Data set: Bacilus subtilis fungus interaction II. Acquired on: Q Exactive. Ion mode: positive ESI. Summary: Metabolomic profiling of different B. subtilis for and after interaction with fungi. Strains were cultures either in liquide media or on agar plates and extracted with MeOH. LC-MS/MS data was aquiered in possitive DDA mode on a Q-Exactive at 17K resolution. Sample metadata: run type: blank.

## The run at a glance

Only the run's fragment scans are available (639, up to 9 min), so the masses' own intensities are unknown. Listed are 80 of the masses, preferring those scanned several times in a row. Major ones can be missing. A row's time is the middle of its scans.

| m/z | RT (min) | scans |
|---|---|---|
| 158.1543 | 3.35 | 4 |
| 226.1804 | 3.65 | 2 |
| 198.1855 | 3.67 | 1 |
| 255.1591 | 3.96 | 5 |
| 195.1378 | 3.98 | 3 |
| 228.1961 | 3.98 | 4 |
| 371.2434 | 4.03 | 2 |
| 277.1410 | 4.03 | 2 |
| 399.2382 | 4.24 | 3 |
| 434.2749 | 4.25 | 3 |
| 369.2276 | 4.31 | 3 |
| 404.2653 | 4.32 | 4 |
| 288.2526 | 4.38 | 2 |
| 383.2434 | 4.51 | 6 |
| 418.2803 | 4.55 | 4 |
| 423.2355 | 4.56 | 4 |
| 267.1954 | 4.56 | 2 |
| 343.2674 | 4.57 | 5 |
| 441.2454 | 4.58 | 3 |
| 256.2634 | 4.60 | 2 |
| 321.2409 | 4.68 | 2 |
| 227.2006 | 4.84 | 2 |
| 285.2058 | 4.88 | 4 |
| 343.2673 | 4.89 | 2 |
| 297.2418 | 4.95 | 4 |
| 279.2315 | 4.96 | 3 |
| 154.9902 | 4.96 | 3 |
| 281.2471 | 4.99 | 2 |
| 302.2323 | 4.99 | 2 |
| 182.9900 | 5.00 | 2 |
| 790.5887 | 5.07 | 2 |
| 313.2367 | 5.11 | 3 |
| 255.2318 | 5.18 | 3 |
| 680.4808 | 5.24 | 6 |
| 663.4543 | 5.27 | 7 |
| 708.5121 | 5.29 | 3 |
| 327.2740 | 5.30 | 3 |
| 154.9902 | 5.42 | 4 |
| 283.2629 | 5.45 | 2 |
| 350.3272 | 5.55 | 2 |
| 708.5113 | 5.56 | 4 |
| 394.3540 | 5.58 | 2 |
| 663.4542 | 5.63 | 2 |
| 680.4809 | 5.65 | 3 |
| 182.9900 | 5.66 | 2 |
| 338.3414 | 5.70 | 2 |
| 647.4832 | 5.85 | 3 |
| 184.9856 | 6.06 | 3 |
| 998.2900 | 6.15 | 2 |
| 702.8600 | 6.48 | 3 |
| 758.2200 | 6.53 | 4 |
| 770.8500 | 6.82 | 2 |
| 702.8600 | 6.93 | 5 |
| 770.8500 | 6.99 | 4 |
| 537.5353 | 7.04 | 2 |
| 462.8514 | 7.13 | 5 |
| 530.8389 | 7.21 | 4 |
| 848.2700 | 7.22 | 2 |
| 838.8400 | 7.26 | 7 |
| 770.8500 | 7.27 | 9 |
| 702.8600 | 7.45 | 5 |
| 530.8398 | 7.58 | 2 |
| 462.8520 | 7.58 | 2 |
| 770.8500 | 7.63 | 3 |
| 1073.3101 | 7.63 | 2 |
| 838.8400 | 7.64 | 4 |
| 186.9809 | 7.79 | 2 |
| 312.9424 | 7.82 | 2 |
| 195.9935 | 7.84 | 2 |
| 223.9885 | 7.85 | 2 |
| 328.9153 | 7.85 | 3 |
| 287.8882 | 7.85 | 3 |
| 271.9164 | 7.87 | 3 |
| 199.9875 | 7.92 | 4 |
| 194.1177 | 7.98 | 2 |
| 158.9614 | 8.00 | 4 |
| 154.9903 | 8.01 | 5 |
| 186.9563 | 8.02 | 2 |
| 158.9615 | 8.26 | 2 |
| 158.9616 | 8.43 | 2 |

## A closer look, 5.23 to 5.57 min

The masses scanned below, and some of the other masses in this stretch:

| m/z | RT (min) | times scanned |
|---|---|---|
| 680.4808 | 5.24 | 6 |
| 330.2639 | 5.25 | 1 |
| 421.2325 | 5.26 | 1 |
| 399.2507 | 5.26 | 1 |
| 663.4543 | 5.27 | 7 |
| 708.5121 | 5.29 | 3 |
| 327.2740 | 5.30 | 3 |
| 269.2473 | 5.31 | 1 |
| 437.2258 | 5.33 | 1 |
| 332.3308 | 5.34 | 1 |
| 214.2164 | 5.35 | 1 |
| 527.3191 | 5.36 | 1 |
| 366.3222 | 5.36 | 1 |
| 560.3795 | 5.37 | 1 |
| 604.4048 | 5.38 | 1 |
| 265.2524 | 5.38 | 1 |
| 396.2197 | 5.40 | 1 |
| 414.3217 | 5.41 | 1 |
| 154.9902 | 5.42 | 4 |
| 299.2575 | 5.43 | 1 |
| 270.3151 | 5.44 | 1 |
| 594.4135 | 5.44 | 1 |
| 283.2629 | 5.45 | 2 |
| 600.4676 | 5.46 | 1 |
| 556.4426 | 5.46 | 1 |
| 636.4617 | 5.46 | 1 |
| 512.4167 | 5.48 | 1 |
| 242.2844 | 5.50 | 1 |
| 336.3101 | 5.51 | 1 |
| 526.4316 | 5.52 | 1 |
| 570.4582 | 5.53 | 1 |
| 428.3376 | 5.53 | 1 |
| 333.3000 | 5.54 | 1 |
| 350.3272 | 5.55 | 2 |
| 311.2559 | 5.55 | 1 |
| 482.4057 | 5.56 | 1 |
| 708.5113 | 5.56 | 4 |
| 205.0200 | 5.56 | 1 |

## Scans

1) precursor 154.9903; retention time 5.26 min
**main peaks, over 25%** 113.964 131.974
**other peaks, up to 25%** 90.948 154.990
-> Likely inorganic or metal-containing ion.

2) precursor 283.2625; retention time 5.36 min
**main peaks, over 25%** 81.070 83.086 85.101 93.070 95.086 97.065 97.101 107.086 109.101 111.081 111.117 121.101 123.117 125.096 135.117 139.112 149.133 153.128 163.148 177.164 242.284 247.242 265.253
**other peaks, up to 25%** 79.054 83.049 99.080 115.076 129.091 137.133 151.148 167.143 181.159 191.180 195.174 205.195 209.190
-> Likely formula C18H34O2 ([M+H]+, ion C18H35O2+).
Fragment ions: m/z 79.054 C6H7+; m/z 81.070 C6H9+; m/z 83.049 C5H7O+; m/z 83.086 C6H11+; m/z 85.101 C6H13+; m/z 93.070 C7H9+; m/z 95.086 C7H11+; m/z 97.065 C6H9O+; m/z 97.101 C7H13+; m/z 99.080 C6H11O+; m/z 107.086 C8H11+; m/z 109.101 C8H13+; m/z 111.081 C7H11O+; m/z 111.117 C8H15+; m/z 115.076 C6H11O2+; m/z 121.101 C9H13+; m/z 123.117 C9H15+; m/z 125.096 C8H13O+; m/z 129.091 C7H13O2+; m/z 135.117 C10H15+; m/z 137.133 C10H17+; m/z 139.112 C9H15O+; m/z 149.133 C11H17+; m/z 151.148 C11H19+; m/z 153.128 C10H17O+; m/z 167.143 C11H19O+; m/z 181.159 C12H21O+; m/z 195.174 C13H23O+ (loss of C5H12O); m/z 205.195 C15H25+; m/z 209.190 C14H25O+ (loss of C4H10O); m/z 247.242 C18H31+ (loss of 2 H2O); m/z 265.253 C18H33O+ (loss of H2O)

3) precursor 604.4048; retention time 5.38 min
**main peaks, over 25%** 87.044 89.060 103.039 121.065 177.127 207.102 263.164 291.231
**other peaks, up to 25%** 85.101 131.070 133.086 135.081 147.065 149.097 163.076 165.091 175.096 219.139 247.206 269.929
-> Likely formula C31H54O10 ([M+NH4]+, ion C31H58NO10+).
Fragment ions: m/z 85.101 C6H13+; m/z 87.044 C4H7O2+; m/z 89.060 C4H9O2+; m/z 103.039 C4H7O3+; m/z 121.065 C8H9O+; m/z 131.070 C6H11O3+; m/z 133.086 C6H13O3+; m/z 135.081 C9H11O+; m/z 147.065 C6H11O4+; m/z 149.097 C10H13O+; m/z 163.076 C10H11O2+; m/z 165.091 C10H13O2+; m/z 175.096 C8H15O4+; m/z 177.127 C12H17O+; m/z 207.102 C12H15O3+; m/z 247.206 C17H27O+; m/z 263.164 C16H23O3+; m/z 291.231 C19H31O2+

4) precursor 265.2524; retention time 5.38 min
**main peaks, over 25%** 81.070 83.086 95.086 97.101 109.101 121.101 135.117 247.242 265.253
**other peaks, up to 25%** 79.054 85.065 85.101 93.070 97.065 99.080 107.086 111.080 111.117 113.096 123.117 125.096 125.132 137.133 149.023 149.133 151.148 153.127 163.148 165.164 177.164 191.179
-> Appears at about the same time as scan 2, and together they fit one molecule, C18H34O2, as [M+H]+ there and [M+H-H2O]+ here. So this ion is probably C18H33O+.
Fragment ions: m/z 79.054 C6H7+; m/z 81.070 C6H9+; m/z 83.086 C6H11+; m/z 85.065 C5H9O+; m/z 85.101 C6H13+; m/z 93.070 C7H9+; m/z 95.086 C7H11+; m/z 97.065 C6H9O+; m/z 97.101 C7H13+; m/z 99.080 C6H11O+; m/z 107.086 C8H11+; m/z 109.101 C8H13+; m/z 111.080 C7H11O+; m/z 111.117 C8H15+; m/z 113.096 C7H13O+; m/z 121.101 C9H13+; m/z 123.117 C9H15+; m/z 125.096 C8H13O+; m/z 125.132 C9H17+; m/z 135.117 C10H15+; m/z 137.133 C10H17+; m/z 149.133 C11H17+; m/z 151.148 C11H19+; m/z 153.127 C10H17O+; m/z 163.148 C12H19+; m/z 165.164 C12H21+; m/z 177.164 C13H21+ (loss of C5H12O); m/z 191.179 C14H23+ (loss of C4H10O); m/z 247.242 C18H31+ (loss of H2O); m/z 265.253 C18H33O+ precursor

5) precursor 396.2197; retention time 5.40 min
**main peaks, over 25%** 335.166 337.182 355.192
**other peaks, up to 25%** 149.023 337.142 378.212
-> Formula candidates: C21H34NO4S+, score 0.84. If right, neutral C21H33NO4S, [M+H]+. If C21H34NO4S+: fragments: 378.212 C21H32NO3S+, 355.192 C19H31O4S+, 337.182 C19H29O3S+, 335.166 C19H27O3S+, 149.023 C8H5O3+.

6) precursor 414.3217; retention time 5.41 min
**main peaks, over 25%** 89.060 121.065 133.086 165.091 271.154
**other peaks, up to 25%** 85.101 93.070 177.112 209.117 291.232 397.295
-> Likely formula C23H40O5 ([M+NH4]+, ion C23H44NO5+).
Fragment ions: m/z 85.101 C6H13+; m/z 93.070 C7H9+; m/z 121.065 C8H9O+; m/z 165.091 C10H13O2+; m/z 209.117 C12H17O3+; m/z 271.154 C14H23O5+; m/z 397.295 C23H41O5+ (loss of NH3)

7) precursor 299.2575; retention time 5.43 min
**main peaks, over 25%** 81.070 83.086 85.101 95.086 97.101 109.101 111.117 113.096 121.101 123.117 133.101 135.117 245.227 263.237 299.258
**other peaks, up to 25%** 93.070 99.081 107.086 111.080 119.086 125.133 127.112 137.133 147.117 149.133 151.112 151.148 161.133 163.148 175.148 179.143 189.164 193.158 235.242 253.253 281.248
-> Ion formula C18H35O3+; adduct and structure open.
Fragment ions: m/z 81.070 C6H9+; m/z 83.086 C6H11+; m/z 85.101 C6H13+; m/z 93.070 C7H9+; m/z 95.086 C7H11+; m/z 97.101 C7H13+; m/z 99.081 C6H11O+; m/z 107.086 C8H11+; m/z 109.101 C8H13+; m/z 111.080 C7H11O+; m/z 111.117 C8H15+; m/z 113.096 C7H13O+; m/z 119.086 C9H11+; m/z 121.101 C9H13+; m/z 123.117 C9H15+; m/z 125.133 C9H17+; m/z 127.112 C8H15O+; m/z 133.101 C10H13+; m/z 135.117 C10H15+; m/z 137.133 C10H17+; m/z 147.117 C11H15+; m/z 149.133 C11H17+; m/z 151.112 C10H15O+; m/z 151.148 C11H19+; m/z 161.133 C12H17+; m/z 163.148 C12H19+; m/z 235.242 C17H31+ (loss of CH2O2 + H2O); m/z 245.227 C18H29+ (loss of 3 H2O); m/z 253.253 C17H33O+ (loss of CH2O2); m/z 263.237 C18H31O+ (loss of 2 H2O); m/z 281.248 C18H33O2+ (loss of H2O); m/z 299.258 C18H35O3+ precursor

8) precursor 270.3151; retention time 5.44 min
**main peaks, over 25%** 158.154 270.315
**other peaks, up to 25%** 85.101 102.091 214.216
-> Ion formula C18H40N+; adduct and structure open.

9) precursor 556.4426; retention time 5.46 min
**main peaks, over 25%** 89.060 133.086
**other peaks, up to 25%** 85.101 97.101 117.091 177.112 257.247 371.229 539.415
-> Tentatively Octaethylene glycol monododecyl ether, CCCCCCCCCCCCOCCOCCOCCOCCOCCOCCOCCOCCO or a related isomer (C28H58O9, [M+NH4]+). Class: Organooxygen compounds.
Fragment ions: m/z 85.101 C6H13+; m/z 89.060 C4H9O2+; m/z 97.101 C7H13+; m/z 117.091 C6H13O2+; m/z 133.086 C6H13O3+; m/z 177.112 C8H17O4+; m/z 257.247 C16H33O2+; m/z 371.229 C16H35O9+; m/z 539.415 C28H59O9+ (loss of NH3)

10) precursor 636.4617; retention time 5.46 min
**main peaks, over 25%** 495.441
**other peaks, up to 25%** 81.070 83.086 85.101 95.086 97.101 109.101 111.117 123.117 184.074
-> Ion formula C33H67NO8P+; adduct and structure open. Class: Glycerophospholipids.
Fragment ions: m/z 81.070 C6H9+; m/z 83.086 C6H11+; m/z 85.101 C6H13+; m/z 95.086 C7H11+; m/z 97.101 C7H13+; m/z 109.101 C8H13+; m/z 111.117 C8H15+; m/z 123.117 C9H15+; m/z 184.074 C5H15NO4P+; m/z 495.441 C31H59O4+

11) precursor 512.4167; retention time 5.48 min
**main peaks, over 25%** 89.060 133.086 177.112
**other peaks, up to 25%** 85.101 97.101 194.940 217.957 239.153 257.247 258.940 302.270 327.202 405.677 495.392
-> Tentatively Dodecylheptaglycol, CCCCCCCCCCCCOCCOCCOCCOCCOCCOCCOCCO or a related isomer (C26H54O8, [M+NH4]+). Class: Organooxygen compounds.
Fragment ions: m/z 85.101 C6H13+; m/z 89.060 C4H9O2+; m/z 97.101 C7H13+; m/z 133.086 C6H13O3+; m/z 177.112 C8H17O4+; m/z 257.247 C16H33O2+; m/z 327.202 C14H31O8+; m/z 495.392 C26H55O8+ (loss of NH3)

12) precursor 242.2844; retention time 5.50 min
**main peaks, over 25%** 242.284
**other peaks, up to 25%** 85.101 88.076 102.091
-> Ion formula C16H36N+; adduct and structure open. Class: Organonitrogen compounds.
Fragment ions: m/z 85.101 C6H13+; m/z 242.284 C16H36N+ precursor

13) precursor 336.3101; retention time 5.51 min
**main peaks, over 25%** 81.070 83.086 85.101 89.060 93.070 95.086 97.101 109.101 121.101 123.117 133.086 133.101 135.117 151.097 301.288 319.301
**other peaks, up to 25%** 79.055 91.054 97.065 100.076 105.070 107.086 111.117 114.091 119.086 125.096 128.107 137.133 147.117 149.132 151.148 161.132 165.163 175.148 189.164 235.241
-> Likely Triethylene Glycol Monododecyl Ether, CCCCCCCCCCCCOCCOCCOCCO or a close isomer (C18H38O4, [M+NH4]+).
Fragment ions: m/z 79.055 C6H7+; m/z 81.070 C6H9+; m/z 83.086 C6H11+; m/z 85.101 C6H13+; m/z 91.054 C7H7+; m/z 93.070 C7H9+; m/z 95.086 C7H11+; m/z 97.065 C6H9O+; m/z 97.101 C7H13+; m/z 105.070 C8H9+; m/z 107.086 C8H11+; m/z 109.101 C8H13+; m/z 111.117 C8H15+; m/z 119.086 C9H11+; m/z 121.101 C9H13+; m/z 123.117 C9H15+; m/z 125.096 C8H13O+; m/z 133.101 C10H13+; m/z 135.117 C10H15+; m/z 137.133 C10H17+; m/z 147.117 C11H15+; m/z 149.132 C11H17+; m/z 151.097 C6H15O4+; m/z 151.148 C11H19+; m/z 161.132 C12H17+; m/z 165.163 C12H21+; m/z 175.148 C13H19+; m/z 235.241 C17H31+

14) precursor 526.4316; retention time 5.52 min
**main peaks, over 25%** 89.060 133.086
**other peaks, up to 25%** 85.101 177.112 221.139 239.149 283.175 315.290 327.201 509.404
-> Likely formula C27H56O8 ([M+NH4]+, ion C27H60NO8+).
Fragment ions: m/z 85.101 C6H13+; m/z 239.149 C10H23O6+; m/z 283.175 C12H27O7+; m/z 327.201 C14H31O8+; m/z 509.404 C27H57O8+ (loss of NH3)
Structure candidates for C27H56O8 [M+NH4]+, most likely first: 0.19 CCCCCCCCCCCCCOCCOCCOCCOCCOCCOCCOCCO; 0.10 CCCCCCCCCCCC(C)OCCOCCOCCOCCOCCOCCOCCO (in silico); 0.71 none of these

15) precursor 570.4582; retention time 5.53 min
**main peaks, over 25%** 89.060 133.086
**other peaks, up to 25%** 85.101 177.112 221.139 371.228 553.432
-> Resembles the [M+NH4]+ spectrum of Polidocanol (CCCCCCCCCCCCOCCOCCOCCOCCOCCOCCOCCOCCOCCO, m/z 600.4681); the precursor differs by -CH2O. That gives C29H60O9 ([M+NH4]+). The link is tentative.
Fragment ions: m/z 85.101 C6H13+; m/z 89.060 C4H9O2+; m/z 133.086 C6H13O3+; m/z 177.112 C8H17O4+; m/z 221.139 C10H21O5+; m/z 371.228 C16H35O9+; m/z 553.432 C29H61O9+ (loss of NH3)

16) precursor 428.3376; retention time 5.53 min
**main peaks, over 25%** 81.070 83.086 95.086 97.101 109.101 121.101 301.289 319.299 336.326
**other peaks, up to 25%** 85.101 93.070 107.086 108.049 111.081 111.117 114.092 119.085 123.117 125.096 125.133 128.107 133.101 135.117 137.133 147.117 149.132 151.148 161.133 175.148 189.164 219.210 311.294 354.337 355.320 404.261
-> Ion formula C24H46NO5+; adduct and structure open.
Fragment ions: m/z 81.070 C6H9+; m/z 83.086 C6H11+; m/z 85.101 C6H13+; m/z 93.070 C7H9+; m/z 95.086 C7H11+; m/z 97.101 C7H13+; m/z 107.086 C8H11+; m/z 109.101 C8H13+; m/z 111.081 C7H11O+; m/z 111.117 C8H15+; m/z 114.092 C6H12NO+; m/z 119.085 C9H11+; m/z 121.101 C9H13+; m/z 123.117 C9H15+; m/z 125.096 C8H13O+; m/z 125.133 C9H17+; m/z 128.107 C7H14NO+; m/z 133.101 C10H13+; m/z 135.117 C10H15+; m/z 137.133 C10H17+; m/z 147.117 C11H15+; m/z 149.132 C11H17+; m/z 151.148 C11H19+; m/z 161.133 C12H17+; m/z 175.148 C13H19+; m/z 189.164 C14H21+; m/z 219.210 C16H27+; m/z 301.289 C22H37+; m/z 311.294 C20H39O2+; m/z 319.299 C22H39O+; m/z 336.326 C22H42NO+ (loss of C2H4O4); m/z 354.337 C22H44NO2+ (loss of C2H2O3); m/z 355.320 C22H43O3+ (loss of C2H3NO2)

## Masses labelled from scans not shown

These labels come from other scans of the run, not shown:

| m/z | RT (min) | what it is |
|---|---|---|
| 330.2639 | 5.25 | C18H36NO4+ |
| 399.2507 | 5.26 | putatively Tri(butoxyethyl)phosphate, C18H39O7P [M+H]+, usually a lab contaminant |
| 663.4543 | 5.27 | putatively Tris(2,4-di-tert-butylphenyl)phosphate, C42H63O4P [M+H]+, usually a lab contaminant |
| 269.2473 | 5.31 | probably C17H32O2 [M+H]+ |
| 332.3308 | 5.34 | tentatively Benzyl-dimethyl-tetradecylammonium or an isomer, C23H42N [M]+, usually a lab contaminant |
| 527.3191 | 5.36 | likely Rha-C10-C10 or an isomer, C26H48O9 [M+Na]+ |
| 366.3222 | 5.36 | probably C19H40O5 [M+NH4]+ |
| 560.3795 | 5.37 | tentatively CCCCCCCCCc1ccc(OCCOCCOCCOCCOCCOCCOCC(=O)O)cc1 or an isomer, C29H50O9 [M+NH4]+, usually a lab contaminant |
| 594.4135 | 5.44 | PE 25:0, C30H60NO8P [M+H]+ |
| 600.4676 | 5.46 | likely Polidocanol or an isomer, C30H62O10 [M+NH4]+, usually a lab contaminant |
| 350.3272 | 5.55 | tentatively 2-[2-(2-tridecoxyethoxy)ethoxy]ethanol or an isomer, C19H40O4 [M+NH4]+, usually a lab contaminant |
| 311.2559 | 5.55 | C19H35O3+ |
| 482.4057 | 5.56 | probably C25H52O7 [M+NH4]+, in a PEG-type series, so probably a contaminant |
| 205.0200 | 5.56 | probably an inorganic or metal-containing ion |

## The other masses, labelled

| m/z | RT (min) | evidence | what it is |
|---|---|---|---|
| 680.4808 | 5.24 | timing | probably [M+NH4]+ of the molecule that gives 663.4543 (putatively Tris(2,4-di-tert-butylphenyl)phosphate), usually a lab contaminant |
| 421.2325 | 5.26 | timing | probably [M+Na]+ of the molecule that gives 399.2507 (putatively Tri(butoxyethyl)phosphate), usually a lab contaminant |
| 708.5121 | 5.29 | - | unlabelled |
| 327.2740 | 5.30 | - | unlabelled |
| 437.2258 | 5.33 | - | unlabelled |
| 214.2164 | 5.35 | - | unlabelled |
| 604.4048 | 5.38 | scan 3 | probably C31H54O10 [M+NH4]+ |
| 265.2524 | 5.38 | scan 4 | C18H33O+ |
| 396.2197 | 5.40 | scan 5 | unlabelled |
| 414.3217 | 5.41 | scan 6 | probably C23H40O5 [M+NH4]+ |
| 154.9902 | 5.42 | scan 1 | probably an inorganic or metal-containing ion |
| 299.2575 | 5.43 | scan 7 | C18H35O3+ |
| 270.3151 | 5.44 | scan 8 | probably C18H40N+ |
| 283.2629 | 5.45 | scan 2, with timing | probably [M+H-2H2O]+ of the molecule that gives 336.3101 (likely Triethylene Glycol Monododecyl Ether or an isomer), usually a lab contaminant |
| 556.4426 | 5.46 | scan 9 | tentatively Octaethylene glycol monododecyl ether or an isomer, C28H58O9 [M+NH4]+, usually a lab contaminant |
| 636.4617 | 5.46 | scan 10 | C33H67NO8P+ |
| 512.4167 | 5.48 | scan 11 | tentatively Dodecylheptaglycol or an isomer, C26H54O8 [M+NH4]+, usually a lab contaminant |
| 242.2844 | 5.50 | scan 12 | C16H36N+ |
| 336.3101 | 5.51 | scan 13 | likely Triethylene Glycol Monododecyl Ether or an isomer, C18H38O4 [M+NH4]+, usually a lab contaminant |
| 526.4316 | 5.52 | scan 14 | probably C27H56O8 [M+NH4]+, in a PEG-type series, so probably a contaminant |
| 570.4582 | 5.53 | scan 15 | probably C29H60O9 [M+NH4]+, in a PEG-type series, so probably a contaminant |
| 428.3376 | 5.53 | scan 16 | C24H46NO5+ |
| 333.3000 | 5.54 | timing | probably [M+H]+ of the molecule that gives 350.3272 (tentatively 2-[2-(2-tridecoxyethoxy)ethoxy]ethanol or an isomer), usually a lab contaminant |
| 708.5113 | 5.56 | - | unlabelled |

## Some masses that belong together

- At 5.26 min, 2 masses probably come from one molecule, putatively Tri(butoxyethyl)phosphate (C18H39O7P), usually a lab contaminant: 399.2507 [M+H]+ and 421.2325 [M+Na]+.
- At 5.27 min, 2 masses probably come from one molecule, putatively Tris(2,4-di-tert-butylphenyl)phosphate (C42H63O4P), usually a lab contaminant: 663.4543 [M+H]+ and 680.4808 [M+NH4]+.
- At 5.51 min, 2 masses probably come from one molecule, likely Triethylene Glycol Monododecyl Ether or an isomer (C18H38O4), usually a lab contaminant: 336.3101 [M+NH4]+ and 283.2629 [M+H-2H2O]+.
- At 5.55 min, 2 masses probably come from one molecule, tentatively 2-[2-(2-tridecoxyethoxy)ethoxy]ethanol or an isomer (C19H40O4), usually a lab contaminant: 350.3272 [M+NH4]+ and 333.3000 [M+H]+.